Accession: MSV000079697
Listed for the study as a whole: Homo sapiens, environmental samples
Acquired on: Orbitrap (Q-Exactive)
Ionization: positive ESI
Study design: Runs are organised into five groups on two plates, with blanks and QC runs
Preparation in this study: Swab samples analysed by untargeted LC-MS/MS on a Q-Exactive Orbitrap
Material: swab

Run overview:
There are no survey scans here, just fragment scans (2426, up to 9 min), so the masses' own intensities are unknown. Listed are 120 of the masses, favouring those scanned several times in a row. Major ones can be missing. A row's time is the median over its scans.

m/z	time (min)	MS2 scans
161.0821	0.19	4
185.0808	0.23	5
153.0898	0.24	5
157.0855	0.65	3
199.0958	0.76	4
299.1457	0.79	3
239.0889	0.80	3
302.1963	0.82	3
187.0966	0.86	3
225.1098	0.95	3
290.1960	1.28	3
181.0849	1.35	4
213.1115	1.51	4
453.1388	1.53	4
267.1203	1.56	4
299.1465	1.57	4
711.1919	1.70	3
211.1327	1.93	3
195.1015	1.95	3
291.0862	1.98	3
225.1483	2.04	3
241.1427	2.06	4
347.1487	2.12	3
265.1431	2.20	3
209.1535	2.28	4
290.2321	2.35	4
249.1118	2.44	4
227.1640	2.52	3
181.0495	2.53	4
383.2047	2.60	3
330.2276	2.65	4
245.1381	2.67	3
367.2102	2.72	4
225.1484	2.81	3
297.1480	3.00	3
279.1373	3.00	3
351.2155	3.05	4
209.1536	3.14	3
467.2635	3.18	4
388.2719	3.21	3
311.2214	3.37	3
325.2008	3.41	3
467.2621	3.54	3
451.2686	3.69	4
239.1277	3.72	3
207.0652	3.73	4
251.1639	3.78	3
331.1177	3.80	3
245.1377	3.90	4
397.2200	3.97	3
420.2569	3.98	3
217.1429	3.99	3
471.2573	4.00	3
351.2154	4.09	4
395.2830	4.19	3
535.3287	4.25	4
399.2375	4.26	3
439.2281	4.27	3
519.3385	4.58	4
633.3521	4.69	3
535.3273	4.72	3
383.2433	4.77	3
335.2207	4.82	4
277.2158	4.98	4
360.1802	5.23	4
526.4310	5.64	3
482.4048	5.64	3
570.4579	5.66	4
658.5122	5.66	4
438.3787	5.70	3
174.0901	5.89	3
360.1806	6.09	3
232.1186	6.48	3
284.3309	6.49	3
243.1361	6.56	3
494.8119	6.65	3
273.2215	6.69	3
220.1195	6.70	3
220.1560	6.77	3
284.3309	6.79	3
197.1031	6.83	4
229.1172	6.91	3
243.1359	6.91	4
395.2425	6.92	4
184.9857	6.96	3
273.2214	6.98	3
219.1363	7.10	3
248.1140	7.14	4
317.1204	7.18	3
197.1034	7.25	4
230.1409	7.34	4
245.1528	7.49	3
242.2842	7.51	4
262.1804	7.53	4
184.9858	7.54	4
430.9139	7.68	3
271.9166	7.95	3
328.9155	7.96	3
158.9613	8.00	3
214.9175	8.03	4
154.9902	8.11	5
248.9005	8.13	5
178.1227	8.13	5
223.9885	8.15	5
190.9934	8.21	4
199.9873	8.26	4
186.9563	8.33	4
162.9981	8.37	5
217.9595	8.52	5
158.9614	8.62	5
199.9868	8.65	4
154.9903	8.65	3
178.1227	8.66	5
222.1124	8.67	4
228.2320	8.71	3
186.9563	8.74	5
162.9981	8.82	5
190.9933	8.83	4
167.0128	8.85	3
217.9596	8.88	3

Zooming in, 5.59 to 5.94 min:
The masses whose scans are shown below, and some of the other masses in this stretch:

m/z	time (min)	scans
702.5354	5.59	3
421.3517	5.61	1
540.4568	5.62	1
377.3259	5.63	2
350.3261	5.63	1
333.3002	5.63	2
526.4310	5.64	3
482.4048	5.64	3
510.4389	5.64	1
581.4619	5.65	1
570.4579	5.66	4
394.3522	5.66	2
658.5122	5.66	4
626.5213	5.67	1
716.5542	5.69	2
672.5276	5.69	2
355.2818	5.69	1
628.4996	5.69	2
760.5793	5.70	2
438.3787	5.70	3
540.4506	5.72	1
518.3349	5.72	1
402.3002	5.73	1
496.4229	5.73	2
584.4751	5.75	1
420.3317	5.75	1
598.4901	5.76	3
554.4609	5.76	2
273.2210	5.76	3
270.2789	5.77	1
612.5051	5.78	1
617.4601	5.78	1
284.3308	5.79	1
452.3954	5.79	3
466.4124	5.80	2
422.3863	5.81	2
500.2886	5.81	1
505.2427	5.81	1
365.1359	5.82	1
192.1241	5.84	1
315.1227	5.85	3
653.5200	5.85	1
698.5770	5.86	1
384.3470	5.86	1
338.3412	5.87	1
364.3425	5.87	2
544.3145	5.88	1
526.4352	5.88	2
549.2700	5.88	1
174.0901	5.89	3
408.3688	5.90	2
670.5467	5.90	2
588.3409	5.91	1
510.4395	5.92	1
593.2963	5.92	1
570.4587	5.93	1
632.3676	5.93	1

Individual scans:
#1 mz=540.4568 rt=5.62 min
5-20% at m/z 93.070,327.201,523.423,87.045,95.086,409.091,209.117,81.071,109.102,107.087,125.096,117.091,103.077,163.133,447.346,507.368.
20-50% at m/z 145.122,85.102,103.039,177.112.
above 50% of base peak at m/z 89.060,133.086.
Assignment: Small ions: 163.133 C8H19O3+, 145.122 C8H17O2+, 133.086 C6H13O3+, 117.091 C6H13O2+, 109.102 C8H13+, 103.039 C4H7O3+, 95.086 C7H11+, 93.070 C7H9+, 89.060 C4H9O2+, 87.045 C4H7O2+, 85.102 C6H13+, 81.071 C6H9+. Often a marker: 133.086 (polyethylene glycol unit), 89.060 (polyethylene glycol unit); isomers are possible. No confident formula. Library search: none.

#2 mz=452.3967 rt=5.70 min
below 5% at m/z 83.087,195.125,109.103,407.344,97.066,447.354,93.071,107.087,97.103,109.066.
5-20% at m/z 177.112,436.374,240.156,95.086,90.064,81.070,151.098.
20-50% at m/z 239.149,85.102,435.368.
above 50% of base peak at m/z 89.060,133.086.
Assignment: Tentatively CCCCCCCCCCCCCCOCCOCCOCCOCCOCCO or a related isomer (C24H50O6, [M+NH4]+).
Peak formulas, by exact mass: 81.070 C6H9+; 85.102 C6H13+; 95.086 C7H11+; 239.149 C10H23O6+; 435.368 C24H51O6+ (loss of NH3)

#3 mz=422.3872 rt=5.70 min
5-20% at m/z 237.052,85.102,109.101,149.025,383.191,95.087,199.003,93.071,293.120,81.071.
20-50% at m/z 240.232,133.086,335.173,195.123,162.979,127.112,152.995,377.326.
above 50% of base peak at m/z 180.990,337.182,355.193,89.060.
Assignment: Small ions: 133.086 C6H13O3+, 127.112 C8H15O+, 109.101 C8H13+, 89.060 C4H9O2+, 85.102 C6H13+. Often a marker: 133.086 (polyethylene glycol unit), 89.060 (polyethylene glycol unit); isomers are possible. No confident formula. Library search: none.

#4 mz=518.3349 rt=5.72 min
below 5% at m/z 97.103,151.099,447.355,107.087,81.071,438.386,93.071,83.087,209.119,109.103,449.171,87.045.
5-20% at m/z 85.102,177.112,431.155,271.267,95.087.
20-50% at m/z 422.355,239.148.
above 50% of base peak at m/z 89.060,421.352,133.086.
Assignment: Tentatively CCCCCCCCCCCCCOCCOCCOCCOCCOCCOS(=O)(=O)O or a related isomer (C23H48O9S, [M+NH4]+).
Peak formulas, by exact mass: 85.102 C6H13+; 89.060 C4H9O2+; 133.086 C6H13O3+; 177.112 C8H17O4+; 239.148 C10H23O6+; 421.352 C23H49O6+ (loss of H3NO3S)

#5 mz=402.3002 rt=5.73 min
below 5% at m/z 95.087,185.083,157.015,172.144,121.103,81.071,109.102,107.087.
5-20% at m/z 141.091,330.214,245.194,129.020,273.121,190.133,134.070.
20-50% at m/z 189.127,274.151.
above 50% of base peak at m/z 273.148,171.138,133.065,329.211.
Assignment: Candidate ion formulas, none certain: C25H40NO3+, score 0.73. Top candidate: [M+H]+ of C25H39NO3. Under C25H40NO3+: fragments: 329.211 C21H29O3+, 273.148 C17H21O3+, 189.127 C13H17O+, 171.138 C10H19O2+, 141.091 C8H13O2+, 133.065 C9H9O+. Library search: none.

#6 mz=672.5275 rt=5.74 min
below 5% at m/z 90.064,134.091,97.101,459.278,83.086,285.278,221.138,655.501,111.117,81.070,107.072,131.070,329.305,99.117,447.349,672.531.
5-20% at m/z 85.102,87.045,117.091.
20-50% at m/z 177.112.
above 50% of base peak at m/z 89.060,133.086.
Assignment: C34H74NO11+; most likely C34H70O11 as [M+NH4]+. No structure assigned.
Peak formulas, by exact mass: 85.102 C6H13+; 87.045 C4H7O2+; 89.060 C4H9O2+; 117.091 C6H13O2+; 133.086 C6H13O3+; 177.112 C8H17O4+; 672.531 precursor
Structure candidates for C34H70O11 [M+NH4]+, most likely first: CCCCCCCCCCCCCCOCCOCCOCCOCCOCCOCCOCCOCCOCCOCCO 28%; CCCCCCCCCCCCC(C)OCCOCCOCCOCCOCCOCCOCCOCCOCCOCCO (in silico) 5%; something else 67%

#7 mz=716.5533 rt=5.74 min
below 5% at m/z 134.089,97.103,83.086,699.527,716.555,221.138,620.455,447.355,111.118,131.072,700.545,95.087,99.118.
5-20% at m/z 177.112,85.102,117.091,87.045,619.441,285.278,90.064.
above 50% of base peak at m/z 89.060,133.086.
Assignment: Tentatively CCCCCCCCCCCCCCOCCOCCOCCOCCOCCOCCOCCOCCOCCOCCOCCO or a related isomer (C36H74O12, [M+NH4]+).
Peak formulas, by exact mass: 83.086 C6H11+; 85.102 C6H13+; 87.045 C4H7O2+; 89.060 C4H9O2+; 117.091 C6H13O2+; 133.086 C6H13O3+; 177.112 C8H17O4+; 285.278 C18H37O2+; 716.555 precursor

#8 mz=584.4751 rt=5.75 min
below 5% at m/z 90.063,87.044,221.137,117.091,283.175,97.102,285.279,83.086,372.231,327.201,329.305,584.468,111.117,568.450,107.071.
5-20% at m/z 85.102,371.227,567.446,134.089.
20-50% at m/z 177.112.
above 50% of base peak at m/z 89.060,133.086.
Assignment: Tentatively CCCCCCCCCCCCCCOCCOCCOCCOCCOCCOCCOCCOCCO or a related isomer (C30H62O9, [M+NH4]+).
Peak formulas, by exact mass: 85.102 C6H13+; 87.044 C4H7O2+; 89.060 C4H9O2+; 117.091 C6H13O2+; 133.086 C6H13O3+; 177.112 C8H17O4+; 371.227 C16H35O9+; 567.446 C30H63O9+ (loss of NH3); 584.468 precursor

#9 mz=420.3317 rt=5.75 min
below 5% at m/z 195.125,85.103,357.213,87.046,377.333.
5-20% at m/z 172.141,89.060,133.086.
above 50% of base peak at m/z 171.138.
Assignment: C22H46NO6+; most likely C22H42O6 as [M+NH4]+. No structure assigned.
Peak formulas, by exact mass: 171.138 C10H19O2+
Structure candidates for C22H42O6 [M+NH4]+, most likely first: 2-[2-(2-octanoyloxyethoxy)ethoxy]ethyl octanoate, CCCCCCCC(=O)OCCOCCOCCOC(=O)CCCCCCC 18%; Triethylene glycol bis(2-ethylhexanoate), CCCCC(CC)C(=O)OCCOCCOCCOC(=O)C(CC)CCCC 5%; Span 40, CCCCCCCCCCCCCCCC(=O)OCC(O)C1OCC(O)C1O 4%; something else 73%

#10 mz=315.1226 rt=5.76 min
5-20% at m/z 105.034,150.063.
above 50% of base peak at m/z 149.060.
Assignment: [M+H]+ of C18H18O5; probably Diethylene glycol dibenzoate, O=C(OCCOCCOC(=O)c1ccccc1)c1ccccc1 or a near isomer.
Peak formulas, by exact mass: 105.034 C7H5O+; 149.060 C9H9O2+ (loss of C9H10O3)
Structure candidates for C18H18O5 [M+H]+, most likely first: Diethylene glycol dibenzoate, O=C(OCCOCCOC(=O)c1ccccc1)c1ccccc1 42%; something else 58%

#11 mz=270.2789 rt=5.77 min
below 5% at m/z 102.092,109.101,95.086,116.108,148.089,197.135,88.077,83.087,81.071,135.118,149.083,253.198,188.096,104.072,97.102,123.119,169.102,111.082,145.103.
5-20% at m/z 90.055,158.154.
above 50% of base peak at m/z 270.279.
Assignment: Best ion formula, uncertain: C17H36NO+.

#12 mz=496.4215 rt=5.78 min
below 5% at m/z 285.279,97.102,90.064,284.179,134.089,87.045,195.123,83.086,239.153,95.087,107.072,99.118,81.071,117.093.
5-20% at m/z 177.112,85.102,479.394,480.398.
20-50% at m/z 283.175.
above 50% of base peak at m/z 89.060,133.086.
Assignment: C26H58NO7+; most likely C26H54O7 as [M+NH4]+. No structure assigned. A better scan would help confirm this.
Peak formulas, by exact mass: 85.102 C6H13+; 97.102 C7H13+; 283.175 C12H27O7+; 479.394 C26H55O7+ (loss of NH3)
Structure candidates for C26H54O7 [M+NH4]+, most likely first: 3,6,9,12,15,18-Hexaoxadotriacontan-1-ol, CCCCCCCCCCCCCCOCCOCCOCCOCCOCCOCCO 28%; CCCCCCCCCCCCC(C)OCCOCCOCCOCCOCCOCCO (in silico) 5%; something else 67%

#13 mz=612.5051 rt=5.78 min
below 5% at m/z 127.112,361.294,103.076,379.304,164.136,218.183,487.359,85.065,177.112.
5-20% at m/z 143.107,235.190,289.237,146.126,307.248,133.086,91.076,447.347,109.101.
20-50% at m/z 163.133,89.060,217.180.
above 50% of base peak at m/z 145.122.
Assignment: C32H70NO9+; most likely C32H66O9 as [M+NH4]+. No structure assigned.
Peak formulas, by exact mass: 91.076 C4H11O2+; 103.076 C5H11O2+; 109.101 C8H13+; 127.112 C8H15O+; 143.107 C8H15O2+; 145.122 C8H17O2+; 163.133 C8H19O3+; 217.180 C12H25O3+; 235.190 C12H27O4+; 289.237 C16H33O4+; 307.248 C16H35O5+
Structure candidates for C32H66O9 [M+NH4]+, most likely first: CCC(O)COC(CC)COC(CC)COC(CC)COC(CC)COC(CC)COC(CC)COC(CC)CO 10%; OCCCCOCCCCOCCCCOCCCCOCCCCOCCCCOCCCCOCCCCO 7%; something else 83%

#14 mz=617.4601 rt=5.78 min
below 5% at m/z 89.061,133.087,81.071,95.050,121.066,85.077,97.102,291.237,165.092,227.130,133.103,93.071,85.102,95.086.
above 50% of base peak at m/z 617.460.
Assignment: Appears at about the same time as scan 13, and together they fit one molecule, C32H66O9, as [M+NH4]+ there and [M+Na]+ here. So this ion is probably C32H66NaO9+.

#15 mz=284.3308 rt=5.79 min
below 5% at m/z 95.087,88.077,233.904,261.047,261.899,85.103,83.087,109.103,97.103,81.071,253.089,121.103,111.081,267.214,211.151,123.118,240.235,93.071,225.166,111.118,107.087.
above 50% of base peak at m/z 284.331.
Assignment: Best ion formula, uncertain: C19H42N+. A better scan would help confirm this.

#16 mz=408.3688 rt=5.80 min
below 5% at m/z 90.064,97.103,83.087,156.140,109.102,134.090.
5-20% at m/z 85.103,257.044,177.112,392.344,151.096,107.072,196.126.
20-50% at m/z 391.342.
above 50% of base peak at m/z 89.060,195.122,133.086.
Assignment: Tentatively 2-[2-[2-(2-tetradecoxyethoxy)ethoxy]ethoxy]ethanol, CCCCCCCCCCCCCCOCCOCCOCCOCCO or a related isomer (C22H46O5, [M+NH4]+).
Peak formulas, by exact mass: 151.096 C6H15O4+; 195.122 C8H19O5+; 391.342 C22H47O5+ (loss of NH3)

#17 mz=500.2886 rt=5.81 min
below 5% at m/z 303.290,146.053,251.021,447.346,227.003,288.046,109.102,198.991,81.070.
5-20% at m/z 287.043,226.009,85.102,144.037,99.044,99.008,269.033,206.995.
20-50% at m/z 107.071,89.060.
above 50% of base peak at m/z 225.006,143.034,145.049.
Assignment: C22H46NO9S+; most likely C22H42O9S as [M+NH4]+. No structure assigned.
Peak formulas, by exact mass: 85.102 C6H13+; 89.060 C4H9O2+; 99.008 C4H3O3+; 99.044 C5H7O2+; 107.071 C4H11O3+; 143.034 C6H7O4+; 145.049 C6H9O4+; 206.995 C6H7O6S+; 225.006 C6H9O7S+; 269.033 C8H13O8S+; 287.043 C8H15O9S+; 303.290 C18H39O3+ (loss of C4H7NO6S)
Structure candidates for C22H42O9S [M+NH4]+, most likely first: CCCCCCCCCCCCCCOCCOCCOC(=O)CC(C(=O)O)S(=O)(=O)O 21%; CCCCCCCCCCCCCCOCCOCCOC(=O)C(CC(=O)O)S(=O)(=O)O 14%; something else 65%

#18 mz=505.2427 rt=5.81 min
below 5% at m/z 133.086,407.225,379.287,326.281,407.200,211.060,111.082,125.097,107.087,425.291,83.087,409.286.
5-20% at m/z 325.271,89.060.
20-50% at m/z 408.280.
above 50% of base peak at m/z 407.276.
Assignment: Elutes with scan 17, and together they fit one molecule, C22H42O9S, as [M+NH4]+ there and [M+Na]+ here. That would make the ion C22H42NaO9S+.
Peak formulas, by exact mass: 89.060 C4H9O2+; 133.086 C6H13O3+; 325.271 C18H38NaO3+ (loss of C4H4O6S); 407.225 C17H36NaO9+ (loss of C5H6S); 407.276 C22H40NaO5+ (loss of H2O4S)

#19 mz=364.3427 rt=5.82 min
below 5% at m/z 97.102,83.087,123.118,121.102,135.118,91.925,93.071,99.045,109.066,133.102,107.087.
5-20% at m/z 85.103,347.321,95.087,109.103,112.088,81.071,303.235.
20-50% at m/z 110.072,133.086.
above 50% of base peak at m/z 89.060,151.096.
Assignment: Best ion formula, uncertain: C20H46NO4+. A better scan would help confirm this.
Peak formulas, by exact mass: 83.087 C6H11+; 97.102 C7H13+; 151.096 C6H15O4+
Structure candidates for C20H42O4 [M+NH4]+, most likely first: 2-[2-(2-tetradecoxyethoxy)ethoxy]ethanol, CCCCCCCCCCCCCCOCCOCCOCCO 28%; 2-[2-(2-tetradecan-2-yloxyethoxy)ethoxy]ethanol, CCCCCCCCCCCCC(C)OCCOCCOCCO 4%; something else 68%

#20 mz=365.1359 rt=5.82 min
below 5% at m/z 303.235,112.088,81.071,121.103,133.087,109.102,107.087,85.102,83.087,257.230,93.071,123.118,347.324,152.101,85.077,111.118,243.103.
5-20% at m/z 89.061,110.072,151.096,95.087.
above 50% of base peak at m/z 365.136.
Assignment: Composition C20H22NaO5+; not identified further. This ion alone may not settle the call.

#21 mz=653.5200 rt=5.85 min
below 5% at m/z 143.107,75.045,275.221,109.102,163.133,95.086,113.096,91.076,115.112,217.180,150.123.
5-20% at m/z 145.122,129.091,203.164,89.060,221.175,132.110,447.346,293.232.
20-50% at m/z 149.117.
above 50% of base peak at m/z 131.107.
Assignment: Small ions: 149.117 C7H17O3+, 145.122 C8H17O2+, 131.107 C7H15O2+, 129.091 C7H13O2+, 89.060 C4H9O2+. Candidate ion formulas, none certain: C35H73O10+, score 0.32. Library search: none.

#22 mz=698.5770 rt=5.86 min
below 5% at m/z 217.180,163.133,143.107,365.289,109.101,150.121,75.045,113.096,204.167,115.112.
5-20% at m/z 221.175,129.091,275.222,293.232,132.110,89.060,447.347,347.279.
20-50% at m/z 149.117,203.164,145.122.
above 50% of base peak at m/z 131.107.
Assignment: Small ions: 149.117 C7H17O3+, 145.122 C8H17O2+, 131.107 C7H15O2+, 129.091 C7H13O2+, 89.060 C4H9O2+. No confident formula. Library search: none.

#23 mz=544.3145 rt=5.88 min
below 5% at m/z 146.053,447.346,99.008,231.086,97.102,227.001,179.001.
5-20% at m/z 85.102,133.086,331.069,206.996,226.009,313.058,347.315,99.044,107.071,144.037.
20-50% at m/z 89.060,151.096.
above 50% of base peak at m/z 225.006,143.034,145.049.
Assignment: Small ions: 133.086 C6H13O3+, 107.071 C4H11O3+, 99.044 C5H7O2+, 89.060 C4H9O2+, 85.102 C6H13+. Often a marker: 89.060 (polyethylene glycol unit); isomers are possible. No confident formula. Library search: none.

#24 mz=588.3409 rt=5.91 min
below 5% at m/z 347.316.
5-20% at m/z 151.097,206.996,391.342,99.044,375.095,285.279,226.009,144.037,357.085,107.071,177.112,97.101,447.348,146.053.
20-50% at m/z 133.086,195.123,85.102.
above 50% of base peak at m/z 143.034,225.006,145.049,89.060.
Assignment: Small ions: 133.086 C6H13O3+, 107.071 C4H11O3+, 99.044 C5H7O2+, 97.101 C7H13+, 89.060 C4H9O2+, 85.102 C6H13+. Often a marker: 133.086 (polyethylene glycol unit), 89.060 (polyethylene glycol unit); isomers are possible. Candidate ion formulas, none certain: C26H54NO11S+, score 0.13. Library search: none.

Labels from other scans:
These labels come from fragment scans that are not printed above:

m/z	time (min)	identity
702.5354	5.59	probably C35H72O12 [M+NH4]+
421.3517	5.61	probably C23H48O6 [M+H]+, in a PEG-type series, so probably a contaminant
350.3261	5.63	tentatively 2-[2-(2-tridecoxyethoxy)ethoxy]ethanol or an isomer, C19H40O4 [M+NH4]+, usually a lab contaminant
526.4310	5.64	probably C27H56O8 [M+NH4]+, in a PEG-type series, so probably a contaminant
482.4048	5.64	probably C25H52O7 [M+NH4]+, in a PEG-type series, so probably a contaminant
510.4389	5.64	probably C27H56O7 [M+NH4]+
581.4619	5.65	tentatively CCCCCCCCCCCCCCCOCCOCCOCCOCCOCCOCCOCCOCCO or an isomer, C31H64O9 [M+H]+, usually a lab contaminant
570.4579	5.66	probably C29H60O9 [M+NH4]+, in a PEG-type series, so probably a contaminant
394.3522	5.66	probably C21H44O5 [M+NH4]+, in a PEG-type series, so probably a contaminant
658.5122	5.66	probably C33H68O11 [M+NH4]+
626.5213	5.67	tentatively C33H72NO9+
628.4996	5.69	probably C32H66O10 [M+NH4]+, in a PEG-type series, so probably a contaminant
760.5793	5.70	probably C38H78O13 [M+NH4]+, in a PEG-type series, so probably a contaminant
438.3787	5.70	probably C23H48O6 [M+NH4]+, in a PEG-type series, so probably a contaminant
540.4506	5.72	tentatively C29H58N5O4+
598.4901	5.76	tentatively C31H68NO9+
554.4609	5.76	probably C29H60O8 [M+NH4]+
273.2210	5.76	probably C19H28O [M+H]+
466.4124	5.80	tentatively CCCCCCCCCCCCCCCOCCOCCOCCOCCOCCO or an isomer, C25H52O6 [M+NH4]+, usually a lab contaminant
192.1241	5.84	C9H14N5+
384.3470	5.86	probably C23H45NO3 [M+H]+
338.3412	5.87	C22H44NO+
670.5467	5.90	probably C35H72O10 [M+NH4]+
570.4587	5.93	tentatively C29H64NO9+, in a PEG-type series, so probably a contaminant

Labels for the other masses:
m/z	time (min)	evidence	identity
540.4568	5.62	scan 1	unassigned
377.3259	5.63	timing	probably [M+H]+ of the molecule that gives 394.3522 (C21H44O5), in a PEG-type series, so probably a contaminant
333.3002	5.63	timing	probably [M+H]+ of the molecule that gives 350.3261 (tentatively 2-[2-(2-tridecoxyethoxy)ethoxy]ethanol or an isomer), usually a lab contaminant
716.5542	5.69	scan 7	tentatively CCCCCCCCCCCCCCOCCOCCOCCOCCOCCOCCOCCOCCOCCOCCOCCO or an isomer, C36H74O12 [M+NH4]+, usually a lab contaminant
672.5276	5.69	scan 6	probably C34H70O11 [M+NH4]+, in a PEG-type series, so probably a contaminant
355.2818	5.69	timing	probably [M+Na]+ of the molecule that gives 350.3261 (tentatively 2-[2-(2-tridecoxyethoxy)ethoxy]ethanol or an isomer), usually a lab contaminant
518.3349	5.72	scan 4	tentatively CCCCCCCCCCCCCOCCOCCOCCOCCOCCOS(=O)(=O)O or an isomer, C23H48O9S [M+NH4]+, usually a lab contaminant
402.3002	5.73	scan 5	unassigned
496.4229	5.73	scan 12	probably C26H54O7 [M+NH4]+, in a PEG-type series, so probably a contaminant
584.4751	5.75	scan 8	tentatively CCCCCCCCCCCCCCOCCOCCOCCOCCOCCOCCOCCOCCO or an isomer, C30H62O9 [M+NH4]+, usually a lab contaminant
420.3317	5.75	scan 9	probably C22H42O6 [M+NH4]+
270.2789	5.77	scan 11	tentatively C17H36NO+
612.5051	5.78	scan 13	probably C32H66O9 [M+NH4]+
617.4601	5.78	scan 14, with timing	probably [M+Na]+ of the molecule that gives 612.5051 (C32H66O9)
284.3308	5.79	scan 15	tentatively C19H42N+
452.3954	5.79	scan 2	tentatively CCCCCCCCCCCCCCOCCOCCOCCOCCOCCO or an isomer, C24H50O6 [M+NH4]+, usually a lab contaminant
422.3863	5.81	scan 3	unassigned
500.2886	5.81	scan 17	probably C22H42O9S [M+NH4]+, in a PEG-type series, so probably a contaminant
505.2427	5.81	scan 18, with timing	probably [M+Na]+ of the molecule that gives 500.2886 (C22H42O9S), in a PEG-type series, so probably a contaminant
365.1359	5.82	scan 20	probably C20H22NaO5+
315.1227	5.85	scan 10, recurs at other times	likely Diethylene glycol dibenzoate or an isomer, C18H18O5 [M+H]+, usually a lab contaminant (perhaps background, or a peak's tail)
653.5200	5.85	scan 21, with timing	probably [M+H]+ of the molecule that gives 670.5467 (C35H72O10)
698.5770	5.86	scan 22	unassigned
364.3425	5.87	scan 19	tentatively C20H46NO4+, in a PEG-type series, so probably a contaminant
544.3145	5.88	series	likely a PEG-type polymer or detergent, in a series 44.026 Da apart in neutral mass
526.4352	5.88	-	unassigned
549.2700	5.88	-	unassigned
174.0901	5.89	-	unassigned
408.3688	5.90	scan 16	tentatively 2-[2-[2-(2-tetradecoxyethoxy)ethoxy]ethoxy]ethanol or an isomer, C22H46O5 [M+NH4]+, usually a lab contaminant
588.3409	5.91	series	likely a PEG-type polymer or detergent, in a series 44.026 Da apart in neutral mass
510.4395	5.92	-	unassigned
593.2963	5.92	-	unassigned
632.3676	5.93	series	likely a PEG-type polymer or detergent, in a series 44.026 Da apart in neutral mass

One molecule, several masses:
- At 5.63 min, 3 masses probably come from one molecule, tentatively 2-[2-(2-tridecoxyethoxy)ethoxy]ethanol or an isomer (C19H40O4), usually a lab contaminant: 350.3261 [M+NH4]+, 333.3002 [M+H]+ and 355.2818 [M+Na]+.
- At 5.66 min, 2 masses probably come from one molecule, C21H44O5, in a PEG-type series, so probably a contaminant: 394.3522 [M+NH4]+ and 377.3259 [M+H]+.
- At 5.78 min, 2 masses probably come from one molecule, C32H66O9: 612.5051 [M+NH4]+ and 617.4601 [M+Na]+.
- At 5.81 min, 2 masses probably come from one molecule, C22H42O9S, in a PEG-type series, so probably a contaminant: 500.2886 [M+NH4]+ and 505.2427 [M+Na]+.
- At 5.90 min, 2 masses probably come from one molecule, C35H72O10: 670.5467 [M+NH4]+ and 653.5200 [M+H]+.